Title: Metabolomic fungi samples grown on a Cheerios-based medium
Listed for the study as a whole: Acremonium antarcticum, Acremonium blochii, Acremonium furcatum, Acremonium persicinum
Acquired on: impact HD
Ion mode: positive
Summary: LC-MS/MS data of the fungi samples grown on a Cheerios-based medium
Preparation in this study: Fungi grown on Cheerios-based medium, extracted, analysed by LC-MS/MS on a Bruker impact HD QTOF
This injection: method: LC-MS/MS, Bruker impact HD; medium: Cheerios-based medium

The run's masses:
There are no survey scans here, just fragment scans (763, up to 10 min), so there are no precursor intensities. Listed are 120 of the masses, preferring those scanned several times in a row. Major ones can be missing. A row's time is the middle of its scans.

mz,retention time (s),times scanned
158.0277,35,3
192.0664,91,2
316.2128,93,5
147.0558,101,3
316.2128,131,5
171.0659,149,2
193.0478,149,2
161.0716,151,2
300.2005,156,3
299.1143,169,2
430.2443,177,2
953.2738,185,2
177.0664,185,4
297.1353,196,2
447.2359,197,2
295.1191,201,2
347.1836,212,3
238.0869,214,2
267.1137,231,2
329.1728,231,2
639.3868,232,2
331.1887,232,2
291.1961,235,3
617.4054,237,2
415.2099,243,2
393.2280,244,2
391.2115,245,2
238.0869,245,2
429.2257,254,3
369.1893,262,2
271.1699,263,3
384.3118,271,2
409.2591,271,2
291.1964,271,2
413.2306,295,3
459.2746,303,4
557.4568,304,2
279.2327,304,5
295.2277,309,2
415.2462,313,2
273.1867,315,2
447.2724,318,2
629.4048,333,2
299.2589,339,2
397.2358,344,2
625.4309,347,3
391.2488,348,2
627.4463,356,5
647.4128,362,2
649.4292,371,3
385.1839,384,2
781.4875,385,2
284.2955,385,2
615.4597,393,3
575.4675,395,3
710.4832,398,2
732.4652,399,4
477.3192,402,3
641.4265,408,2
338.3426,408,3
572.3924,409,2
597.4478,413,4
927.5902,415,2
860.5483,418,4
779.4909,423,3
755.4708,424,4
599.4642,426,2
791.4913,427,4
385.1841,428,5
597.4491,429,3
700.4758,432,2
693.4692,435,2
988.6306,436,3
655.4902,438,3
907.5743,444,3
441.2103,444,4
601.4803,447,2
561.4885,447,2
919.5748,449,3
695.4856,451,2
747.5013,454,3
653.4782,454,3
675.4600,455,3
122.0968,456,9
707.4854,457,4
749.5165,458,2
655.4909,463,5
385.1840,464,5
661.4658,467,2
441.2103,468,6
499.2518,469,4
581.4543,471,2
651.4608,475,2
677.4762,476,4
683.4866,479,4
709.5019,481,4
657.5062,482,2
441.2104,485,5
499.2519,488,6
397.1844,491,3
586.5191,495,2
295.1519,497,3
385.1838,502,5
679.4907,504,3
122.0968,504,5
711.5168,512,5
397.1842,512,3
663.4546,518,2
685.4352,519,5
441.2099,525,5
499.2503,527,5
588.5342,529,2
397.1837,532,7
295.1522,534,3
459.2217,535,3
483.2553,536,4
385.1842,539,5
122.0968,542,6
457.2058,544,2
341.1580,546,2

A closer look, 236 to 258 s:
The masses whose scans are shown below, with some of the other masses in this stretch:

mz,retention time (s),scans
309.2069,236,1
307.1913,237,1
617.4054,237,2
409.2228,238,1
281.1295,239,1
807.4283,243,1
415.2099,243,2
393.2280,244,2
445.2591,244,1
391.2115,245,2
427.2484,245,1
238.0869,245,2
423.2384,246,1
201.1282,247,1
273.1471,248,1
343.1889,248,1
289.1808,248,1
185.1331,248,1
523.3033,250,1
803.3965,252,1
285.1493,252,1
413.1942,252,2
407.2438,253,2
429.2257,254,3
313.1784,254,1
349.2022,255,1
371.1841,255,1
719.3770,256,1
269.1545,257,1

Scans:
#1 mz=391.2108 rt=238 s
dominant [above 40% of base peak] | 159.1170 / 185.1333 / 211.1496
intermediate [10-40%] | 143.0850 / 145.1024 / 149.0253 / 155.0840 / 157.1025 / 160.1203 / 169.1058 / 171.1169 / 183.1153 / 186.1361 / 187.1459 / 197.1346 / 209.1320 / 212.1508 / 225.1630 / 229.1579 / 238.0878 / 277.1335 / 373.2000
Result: Best ion formula, uncertain: C22H31O6+. This ion alone may not settle the call. Confidence 0.64.
Assigned peaks: 211.1496: C16H19+ | 185.1333: C14H17+ | 171.1169: C13H15+ | 159.1170: C12H15+ | 157.1025: C12H13+ | 145.1024: C11H13+ | 143.0850: C11H11+

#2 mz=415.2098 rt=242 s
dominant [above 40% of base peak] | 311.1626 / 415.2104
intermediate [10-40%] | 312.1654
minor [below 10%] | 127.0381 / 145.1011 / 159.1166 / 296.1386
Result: C22H32NaO6+; most likely C22H32O6 as [M+Na]+. No structure assigned. Confidence 0.85.
Assigned peaks: 415.2104: precursor | 311.1626: C18H24NaO3+

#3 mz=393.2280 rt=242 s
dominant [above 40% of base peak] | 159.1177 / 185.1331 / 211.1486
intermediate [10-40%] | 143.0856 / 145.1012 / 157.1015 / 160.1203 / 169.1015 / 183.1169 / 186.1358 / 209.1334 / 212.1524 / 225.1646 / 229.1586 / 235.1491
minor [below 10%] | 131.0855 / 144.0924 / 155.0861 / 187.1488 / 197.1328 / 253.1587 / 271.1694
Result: Comes out with scan 2, and together they fit one molecule, C22H32O6, as [M+Na]+ there and [M+H]+ here. So this ion is probably C22H33O6+.
Assigned peaks: 271.1694: C18H23O2+ | 229.1586: C16H21O+ | 225.1646: C17H21+ | 211.1486: C16H19+ | 209.1334: C16H17+ | 197.1328: C15H17+ | 187.1488: C14H19+ | 185.1331: C14H17+ | 183.1169: C14H15+ | 169.1015: C13H13+ | 159.1177: C12H15+ | 157.1015: C12H13+ | 155.0861: C12H11+ | 145.1012: C11H13+ | 143.0856: C11H11+ | 131.0855: C10H11+

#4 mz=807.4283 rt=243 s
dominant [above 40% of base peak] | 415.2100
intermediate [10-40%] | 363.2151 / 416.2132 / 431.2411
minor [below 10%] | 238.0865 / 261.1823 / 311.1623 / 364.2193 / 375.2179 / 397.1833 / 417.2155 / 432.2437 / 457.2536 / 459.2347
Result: Comes out with scan 2, and together they fit one molecule, C22H32O6, as [M+Na]+ there and [2M+Na]+ here. The ion is then C44H64NaO12+.
Assigned peaks: 431.2411: C23H36NaO6+ | 415.2100: C22H32NaO6+ | 363.2151: C19H32NaO5+ | 311.1623: C18H24NaO3+ | 261.1823: C15H26NaO2+

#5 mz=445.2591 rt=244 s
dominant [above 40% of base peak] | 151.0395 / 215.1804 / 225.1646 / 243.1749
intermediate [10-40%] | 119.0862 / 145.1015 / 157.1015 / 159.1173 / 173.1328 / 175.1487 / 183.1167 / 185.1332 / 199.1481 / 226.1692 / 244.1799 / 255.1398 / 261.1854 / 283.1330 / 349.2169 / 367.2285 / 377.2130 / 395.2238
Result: Ion formula C26H37O6+; adduct and structure open. Confidence 0.99.
Assigned peaks: 395.2238: C25H31O4+ | 377.2130: C25H29O3+ | 367.2285: C24H31O3+ | 349.2169: C24H29O2+ | 283.1330: C18H19O3+ | 261.1854: C17H25O2+ | 255.1398: C17H19O2+ | 243.1749: C17H23O+ | 225.1646: C17H21+ | 215.1804: C16H23+ | 199.1481: C15H19+ | 185.1332: C14H17+ | 183.1167: C14H15+ | 175.1487: C13H19+ | 173.1328: C13H17+ | 159.1173: C12H15+ | 157.1015: C12H13+ | 151.0395: C8H7O3+ | 145.1015: C11H13+ | 119.0862: C9H11+

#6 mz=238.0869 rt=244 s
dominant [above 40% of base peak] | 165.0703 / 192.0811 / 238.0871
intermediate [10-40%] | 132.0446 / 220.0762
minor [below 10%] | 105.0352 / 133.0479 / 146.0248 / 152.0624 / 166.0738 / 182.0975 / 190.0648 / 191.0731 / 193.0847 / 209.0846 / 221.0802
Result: C15H11NO2, seen as [M+H]+. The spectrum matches Viridicatin, O=c1[nH]c2ccccc2c(-c2ccccc2)c1O (MSI level 2). Compound class: Organoheterocyclic compounds > Quinolines and derivatives.
Assigned peaks: 238.0871: precursor | 220.0762: C15H10NO+ | 192.0811: C14H10N+ | 182.0975: C13H12N+ | 165.0703: C13H9+ | 132.0446: C8H6NO+

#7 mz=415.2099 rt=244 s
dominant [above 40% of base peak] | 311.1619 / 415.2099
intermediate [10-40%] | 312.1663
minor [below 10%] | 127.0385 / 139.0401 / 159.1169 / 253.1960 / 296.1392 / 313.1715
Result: C22H32NaO6+; most likely C22H32O6 as [M+Na]+. No structure assigned. Confidence 0.85.
Assigned peaks: 415.2099: precursor | 311.1619: C18H24NaO3+ | 159.1169: C12H15+ | 127.0385: C6H7O3+

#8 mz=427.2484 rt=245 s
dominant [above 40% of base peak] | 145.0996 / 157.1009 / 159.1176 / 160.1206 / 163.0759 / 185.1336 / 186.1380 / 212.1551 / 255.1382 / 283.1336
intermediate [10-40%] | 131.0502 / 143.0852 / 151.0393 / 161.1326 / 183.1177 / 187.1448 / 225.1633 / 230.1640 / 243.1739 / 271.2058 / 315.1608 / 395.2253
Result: Best ion formula, uncertain: C26H35O5+. Confidence 0.90.
Structure candidates for C26H34O5 [M+H]+, most likely first: CC(=O)OC1CCC2(C)C(CCC3C2CCC2(C)C(c4ccc(=O)oc4)CC4OC432)C1 0.38 | CC(=O)C1C(c2ccc(=O)oc2)C2(C)CCC3C(CCC4CC(O)CCC43C)C23OC13 0.03 | not listed 0.59
Assigned peaks: 315.1608: C19H23O4+ | 283.1336: C18H19O3+ | 271.2058: C19H27O+ | 255.1382: C17H19O2+ | 185.1336: C14H17+ | 183.1177: C14H15+ | 163.0759: C10H11O2+ | 161.1326: C12H17+ | 159.1176: C12H15+ | 157.1009: C12H13+ | 151.0393: C8H7O3+ | 143.0852: C11H11+ | 131.0502: C9H7O+

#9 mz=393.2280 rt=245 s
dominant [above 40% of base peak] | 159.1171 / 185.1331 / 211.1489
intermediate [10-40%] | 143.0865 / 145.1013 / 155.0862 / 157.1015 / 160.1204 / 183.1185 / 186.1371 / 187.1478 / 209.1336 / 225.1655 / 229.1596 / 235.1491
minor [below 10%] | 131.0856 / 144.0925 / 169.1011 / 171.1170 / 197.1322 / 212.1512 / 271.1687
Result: Elutes with scan 2, and together they fit one molecule, C22H32O6, as [M+Na]+ there and [M+H]+ here. That would make the ion C22H33O6+.
Assigned peaks: 229.1596: C16H21O+ | 225.1655: C17H21+ | 211.1489: C16H19+ | 209.1336: C16H17+ | 197.1322: C15H17+ | 187.1478: C14H19+ | 185.1331: C14H17+ | 171.1170: C13H15+ | 169.1011: C13H13+ | 159.1171: C12H15+ | 157.1015: C12H13+ | 155.0862: C12H11+ | 145.1013: C11H13+ | 143.0865: C11H11+ | 131.0856: C10H11+

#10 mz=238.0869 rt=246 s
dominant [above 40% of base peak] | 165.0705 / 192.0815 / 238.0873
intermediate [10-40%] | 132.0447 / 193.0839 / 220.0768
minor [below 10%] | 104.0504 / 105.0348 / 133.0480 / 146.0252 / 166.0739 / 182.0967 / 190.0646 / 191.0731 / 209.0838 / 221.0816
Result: C15H11NO2, seen as [M+H]+. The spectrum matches Viridicatin, O=c1[nH]c2ccccc2c(-c2ccccc2)c1O (MSI level 2).
Assigned peaks: 238.0873: precursor | 220.0768: C15H10NO+ | 192.0815: C14H10N+ | 182.0967: C13H12N+ | 165.0705: C13H9+ | 132.0447: C8H6NO+ | 105.0348: C7H5O+

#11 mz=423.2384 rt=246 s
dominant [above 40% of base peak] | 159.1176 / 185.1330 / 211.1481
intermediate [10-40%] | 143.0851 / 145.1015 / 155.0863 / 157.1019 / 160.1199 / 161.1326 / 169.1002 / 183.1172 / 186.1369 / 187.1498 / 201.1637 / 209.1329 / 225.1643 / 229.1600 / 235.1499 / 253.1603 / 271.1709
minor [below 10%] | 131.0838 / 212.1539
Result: C23H35O7+; most likely C23H34O7 as [M+H]+. No structure assigned. Confidence 0.92.
Assigned peaks: 271.1709: C18H23O2+ | 229.1600: C16H21O+ | 225.1643: C17H21+ | 211.1481: C16H19+ | 209.1329: C16H17+ | 201.1637: C15H21+ | 185.1330: C14H17+ | 183.1172: C14H15+ | 161.1326: C12H17+ | 159.1176: C12H15+ | 157.1019: C12H13+ | 155.0863: C12H11+ | 145.1015: C11H13+ | 143.0851: C11H11+

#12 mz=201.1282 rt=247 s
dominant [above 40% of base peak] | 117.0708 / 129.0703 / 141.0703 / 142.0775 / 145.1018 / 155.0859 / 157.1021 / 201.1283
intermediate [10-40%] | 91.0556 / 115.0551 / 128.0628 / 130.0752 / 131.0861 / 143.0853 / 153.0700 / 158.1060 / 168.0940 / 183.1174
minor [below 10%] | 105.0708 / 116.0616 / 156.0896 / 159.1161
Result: Ion formula C14H17O+; adduct and structure open. Confidence 0.99.
Assigned peaks: 201.1283: precursor | 183.1174: C14H15+ | 168.0940: C13H12+• | 157.1021: C12H13+ | 155.0859: C12H11+ | 153.0700: C12H9+ | 145.1018: C11H13+ | 143.0853: C11H11+ | 142.0775: C11H10+• | 141.0703: C11H9+ | 131.0861: C10H11+ | 129.0703: C10H9+ | 128.0628: C10H8+• | 117.0708: C9H9+ | 115.0551: C9H7+ | 105.0708: C8H9+

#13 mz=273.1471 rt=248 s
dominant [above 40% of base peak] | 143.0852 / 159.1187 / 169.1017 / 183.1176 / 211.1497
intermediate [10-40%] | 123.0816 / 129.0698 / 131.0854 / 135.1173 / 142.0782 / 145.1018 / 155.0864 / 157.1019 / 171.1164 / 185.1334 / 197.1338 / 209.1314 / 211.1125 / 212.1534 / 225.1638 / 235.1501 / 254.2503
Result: Best ion formula, uncertain: C15H22NaO3+. Confidence 0.59.
Assigned peaks: 197.1338: C15H17+ | 185.1334: C14H17+ | 183.1176: C14H15+ | 169.1017: C13H13+ | 157.1019: C12H13+ | 155.0864: C12H11+ | 145.1018: C11H13+ | 143.0852: C11H11+ | 142.0782: C11H10+• | 135.1173: C10H15+ | 131.0854: C10H11+ | 129.0698: C10H9+ | 123.0816: C8H11O+

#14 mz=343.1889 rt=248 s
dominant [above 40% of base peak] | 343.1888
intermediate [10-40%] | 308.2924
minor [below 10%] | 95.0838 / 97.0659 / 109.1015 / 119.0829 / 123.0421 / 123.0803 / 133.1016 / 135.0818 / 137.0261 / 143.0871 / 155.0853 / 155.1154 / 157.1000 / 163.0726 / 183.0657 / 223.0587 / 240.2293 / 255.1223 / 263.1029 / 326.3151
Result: Low-mass fragments fit 133.1016 C10H13+, 109.1015 C8H13+. No confident formula. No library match.

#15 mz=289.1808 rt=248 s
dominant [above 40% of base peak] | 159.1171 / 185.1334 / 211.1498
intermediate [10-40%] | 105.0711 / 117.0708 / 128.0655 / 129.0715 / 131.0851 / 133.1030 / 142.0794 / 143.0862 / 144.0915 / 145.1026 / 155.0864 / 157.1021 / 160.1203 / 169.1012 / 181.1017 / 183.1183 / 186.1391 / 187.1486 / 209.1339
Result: Ion formula C18H25O3+; adduct and structure open. Confidence 0.99.
Structure candidates for C18H26O4 [M+H-H2O]+, most likely first: Compactin diol lactone, CC1C=CC2=CCCC(O)C2C1CCC1CC(O)CC(=O)O1 0.10 | CC1C=C2C=CCC(CCC3CC(O)CC(=O)O3)C2C(O)C1 0.07 | not listed 0.83
Assigned peaks: 211.1498: C16H19+ | 209.1339: C16H17+ | 187.1486: C14H19+ | 185.1334: C14H17+ | 183.1183: C14H15+ | 169.1012: C13H13+ | 159.1171: C12H15+ | 157.1021: C12H13+ | 155.0864: C12H11+ | 145.1026: C11H13+ | 143.0862: C11H11+ | 131.0851: C10H11+ | 117.0708: C9H9+ | 105.0711: C8H9+

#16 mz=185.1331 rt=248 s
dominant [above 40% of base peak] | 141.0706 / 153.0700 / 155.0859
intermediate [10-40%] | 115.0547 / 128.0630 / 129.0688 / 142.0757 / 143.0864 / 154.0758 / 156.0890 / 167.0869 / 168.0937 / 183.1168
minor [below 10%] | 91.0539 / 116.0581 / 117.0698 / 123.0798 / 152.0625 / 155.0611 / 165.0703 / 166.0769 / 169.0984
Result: Ion formula C14H17+; adduct and structure open. Confidence 1.00.
Assigned peaks: 155.0859: C12H11+ | 143.0864: C11H11+ | 141.0706: C11H9+ | 128.0630: C10H8+• | 117.0698: C9H9+ | 115.0547: C9H7+ | 91.0539: C7H7+

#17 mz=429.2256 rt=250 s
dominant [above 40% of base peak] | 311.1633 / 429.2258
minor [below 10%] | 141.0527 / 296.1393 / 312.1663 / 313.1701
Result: Tentatively CC(CCO)C(=O)OC1CCC=C2C=CC(C)C(CCC3CC(O)CC(=O)O3)C21 or a related isomer (C23H34O6, [M+Na]+). Confidence 0.51.
Structure candidates for C23H34O6 [M+Na]+, most likely first: CC(CCO)C(=O)OC1CCC=C2C=CC(C)C(CCC3CC(O)CC(=O)O3)C21 0.18 | CC(O)C(C)C(=O)OC1CCC=C2C=CC(C)C(CCC3CC(O)CC(=O)O3)C21 (in silico) 0.06 | not listed 0.76
Assigned peaks: 429.2258: precursor | 311.1633: C18H24NaO3+ | 141.0527: C5H10NaO3+

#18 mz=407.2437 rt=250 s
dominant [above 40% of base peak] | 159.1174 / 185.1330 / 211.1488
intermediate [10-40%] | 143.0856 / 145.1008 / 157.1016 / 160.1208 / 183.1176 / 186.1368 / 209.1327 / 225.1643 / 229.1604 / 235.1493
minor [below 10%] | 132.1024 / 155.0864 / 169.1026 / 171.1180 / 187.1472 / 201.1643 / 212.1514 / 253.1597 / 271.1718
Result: Elutes with scan 17, and the two masses fit one molecule, C23H34O6, as [M+Na]+ there and [M+H]+ here. Tentatively CC(CCO)C(=O)OC1CCC=C2C=CC(C)C(CCC3CC(O)CC(=O)O3)C21 or a related isomer (C23H34O6, [M+H]+). Confidence 0.50.
Assigned peaks: 229.1604: C16H21O+ | 225.1643: C17H21+ | 211.1488: C16H19+ | 209.1327: C16H17+ | 201.1643: C15H21+ | 185.1330: C14H17+ | 183.1176: C14H15+ | 171.1180: C13H15+ | 169.1026: C13H13+ | 159.1174: C12H15+ | 157.1016: C12H13+ | 155.0864: C12H11+ | 145.1008: C11H13+ | 143.0856: C11H11+

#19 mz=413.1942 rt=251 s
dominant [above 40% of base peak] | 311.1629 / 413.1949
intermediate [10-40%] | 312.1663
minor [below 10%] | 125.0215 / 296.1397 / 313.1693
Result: C22H30NaO6+; most likely C22H30O6 as [M+Na]+. No structure assigned. Confidence 0.81.
Assigned peaks: 413.1949: precursor | 311.1629: C18H24NaO3+ | 125.0215: C4H6NaO3+

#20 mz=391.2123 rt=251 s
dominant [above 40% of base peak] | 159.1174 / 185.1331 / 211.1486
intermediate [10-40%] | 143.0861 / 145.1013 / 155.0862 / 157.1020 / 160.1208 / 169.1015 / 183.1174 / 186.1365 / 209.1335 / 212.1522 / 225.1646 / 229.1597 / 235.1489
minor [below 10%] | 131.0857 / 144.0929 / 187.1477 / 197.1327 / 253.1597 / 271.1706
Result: Best ion formula, uncertain: C22H31O6+. Confidence 0.63.
Assigned peaks: 271.1706: C18H23O2+ | 253.1597: C18H21O+ | 229.1597: C16H21O+ | 225.1646: C17H21+ | 211.1486: C16H19+ | 209.1335: C16H17+ | 197.1327: C15H17+ | 185.1331: C14H17+ | 183.1174: C14H15+ | 169.1015: C13H13+ | 159.1174: C12H15+ | 157.1020: C12H13+ | 155.0862: C12H11+ | 145.1013: C11H13+ | 143.0861: C11H11+ | 131.0857: C10H11+

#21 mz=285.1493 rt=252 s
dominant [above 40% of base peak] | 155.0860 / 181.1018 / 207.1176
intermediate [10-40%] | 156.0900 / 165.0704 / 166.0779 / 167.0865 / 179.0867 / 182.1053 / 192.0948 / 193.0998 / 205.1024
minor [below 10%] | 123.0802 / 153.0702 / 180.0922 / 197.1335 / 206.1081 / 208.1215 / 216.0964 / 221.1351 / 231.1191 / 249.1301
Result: Ion formula C18H21O3+; adduct and structure open. Confidence 1.00. Class: Naphthalenes.
Assigned peaks: 207.1176: C16H15+ | 205.1024: C16H13+ | 197.1335: C15H17+ | 192.0948: C15H12+• | 181.1018: C14H13+ | 179.0867: C14H11+ | 167.0865: C13H11+ | 166.0779: C13H10+• | 165.0704: C13H9+ | 155.0860: C12H11+ | 153.0702: C12H9+ | 123.0802: C8H11O+

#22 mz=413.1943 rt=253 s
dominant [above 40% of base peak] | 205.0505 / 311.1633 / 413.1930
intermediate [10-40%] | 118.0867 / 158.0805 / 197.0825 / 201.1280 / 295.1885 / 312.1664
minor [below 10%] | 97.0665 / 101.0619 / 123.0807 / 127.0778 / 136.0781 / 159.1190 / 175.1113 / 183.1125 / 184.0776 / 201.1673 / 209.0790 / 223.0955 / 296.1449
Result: Best ion formula, uncertain: C22H30NaO6+. Confidence 0.79.
Assigned peaks: 413.1930: precursor | 311.1633: C18H24NaO3+ | 223.0955: C10H16NaO4+ | 209.0790: C9H14NaO4+ | 205.0505: C11H9O4+ | 201.1280: C14H17O+ | 197.0825: C10H13O4+ | 175.1113: C12H15O+ | 123.0807: C8H11O+

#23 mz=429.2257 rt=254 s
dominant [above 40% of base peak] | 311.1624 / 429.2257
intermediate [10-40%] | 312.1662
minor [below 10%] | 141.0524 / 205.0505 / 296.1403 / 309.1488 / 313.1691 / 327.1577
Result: Tentatively CC(CCO)C(=O)OC1CCC=C2C=CC(C)C(CCC3CC(O)CC(=O)O3)C21 or a related isomer (C23H34O6, [M+Na]+). Confidence 0.51. Class: Lactones.
Structure candidates for C23H34O6 [M+Na]+, most likely first: CC(CCO)C(=O)OC1CCC=C2C=CC(C)C(CCC3CC(O)CC(=O)O3)C21 0.18 | CC(O)C(C)C(=O)OC1CCC=C2C=CC(C)C(CCC3CC(O)CC(=O)O3)C21 (in silico) 0.06 | not listed 0.76
Assigned peaks: 429.2257: precursor | 327.1577: C18H24NaO4+ | 311.1624: C18H24NaO3+ | 141.0524: C5H10NaO3+

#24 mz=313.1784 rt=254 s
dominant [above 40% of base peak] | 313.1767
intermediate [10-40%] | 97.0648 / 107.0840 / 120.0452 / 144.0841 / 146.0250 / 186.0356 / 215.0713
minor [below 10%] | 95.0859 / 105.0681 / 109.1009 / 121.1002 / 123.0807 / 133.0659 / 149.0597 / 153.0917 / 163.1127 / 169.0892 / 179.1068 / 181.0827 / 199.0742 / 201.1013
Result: Best ion formula, uncertain: C18H26NaO3+.

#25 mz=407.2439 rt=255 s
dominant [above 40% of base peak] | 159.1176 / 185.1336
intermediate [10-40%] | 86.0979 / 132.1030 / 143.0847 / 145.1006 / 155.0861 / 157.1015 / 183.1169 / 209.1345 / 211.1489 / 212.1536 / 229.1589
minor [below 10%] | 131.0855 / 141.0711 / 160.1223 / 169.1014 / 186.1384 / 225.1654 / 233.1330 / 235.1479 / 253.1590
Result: Comes out with scan 17, and the two masses fit one molecule, C23H34O6, as [M+Na]+ there and [M+H]+ here. Going by this scan only: Low-mass fragments fit 169.1014 C13H13+, 159.1176 C12H15+, 157.1015 C12H13+, 155.0861 C12H11+, 132.1030 C6H14NO2+, 131.0855 C10H11+. No confident formula. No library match.

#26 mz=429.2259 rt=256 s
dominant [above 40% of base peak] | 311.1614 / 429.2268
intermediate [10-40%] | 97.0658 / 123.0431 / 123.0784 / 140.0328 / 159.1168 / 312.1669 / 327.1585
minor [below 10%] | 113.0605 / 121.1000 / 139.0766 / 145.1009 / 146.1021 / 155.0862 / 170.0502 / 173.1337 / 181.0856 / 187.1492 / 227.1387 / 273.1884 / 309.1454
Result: Best ion formula, uncertain: C23H34NaO6+. Confidence 0.76.
Assigned peaks: 429.2268: precursor | 327.1585: C18H24NaO4+ | 187.1492: C14H19+ | 181.0856: C10H13O3+ | 173.1337: C13H17+ | 159.1168: C12H15+ | 155.0862: C12H11+ | 145.1009: C11H13+ | 139.0766: C8H11O2+ | 123.0784: C6H12NaO+ | 113.0605: C6H9O2+ | 97.0658: C6H9O+

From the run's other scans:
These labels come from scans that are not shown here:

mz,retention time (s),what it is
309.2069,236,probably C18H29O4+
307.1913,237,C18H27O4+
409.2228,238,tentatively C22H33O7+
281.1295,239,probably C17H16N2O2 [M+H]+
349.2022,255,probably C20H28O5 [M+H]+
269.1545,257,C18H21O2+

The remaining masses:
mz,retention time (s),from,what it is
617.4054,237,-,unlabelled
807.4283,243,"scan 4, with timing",probably [2M+Na]+ of the molecule that gives 393.2280 (C22H32O6)
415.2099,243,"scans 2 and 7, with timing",probably [M+Na]+ of the molecule that gives 393.2280 (C22H32O6)
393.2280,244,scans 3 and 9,probably C22H32O6 [M+H]+
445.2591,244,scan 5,C26H37O6+
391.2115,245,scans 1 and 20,tentatively C22H31O6+
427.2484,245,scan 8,tentatively C26H35O5+
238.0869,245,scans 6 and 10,"putatively Viridicatin, C15H11NO2 [M+H]+"
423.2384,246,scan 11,probably C23H34O7 [M+H]+
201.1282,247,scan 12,C14H17O+
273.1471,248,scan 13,tentatively C15H22NaO3+
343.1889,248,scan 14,unlabelled
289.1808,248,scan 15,C18H25O3+
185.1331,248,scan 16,C14H17+
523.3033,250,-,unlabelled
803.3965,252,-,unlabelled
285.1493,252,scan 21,C18H21O3+
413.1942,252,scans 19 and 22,probably C22H30O6 [M+Na]+
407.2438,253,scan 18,"tentatively CC(CCO)C(=O)OC1CCC=C2C=CC(C)C(CCC3CC(O)CC(=O)O3)C21 or an isomer, C23H34O6 [M+H]+"
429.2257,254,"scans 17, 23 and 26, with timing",probably [M+Na]+ of the molecule that gives 407.2438 (C23H34O6)
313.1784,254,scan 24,tentatively C18H26NaO3+
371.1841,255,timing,probably [M+Na]+ of the molecule that gives 349.2022 (C20H28O5)
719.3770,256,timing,probably [2M+Na]+ of the molecule that gives 349.2022 (C20H28O5)

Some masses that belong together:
- At 244 s, 3 masses probably come from one molecule, C22H32O6: 393.2280 [M+H]+, 415.2099 [M+Na]+ and 807.4283 [2M+Na]+.
- At 253 s, 2 masses probably come from one molecule, tentatively CC(CCO)C(=O)OC1CCC=C2C=CC(C)C(CCC3CC(O)CC(=O)O3)C21 or an isomer (C23H34O6): 407.2438 [M+H]+ and 429.2257 [M+Na]+.
- At 255 s, 3 masses probably come from one molecule, C20H28O5: 349.2022 [M+H]+, 371.1841 [M+Na]+ and 719.3770 [2M+Na]+.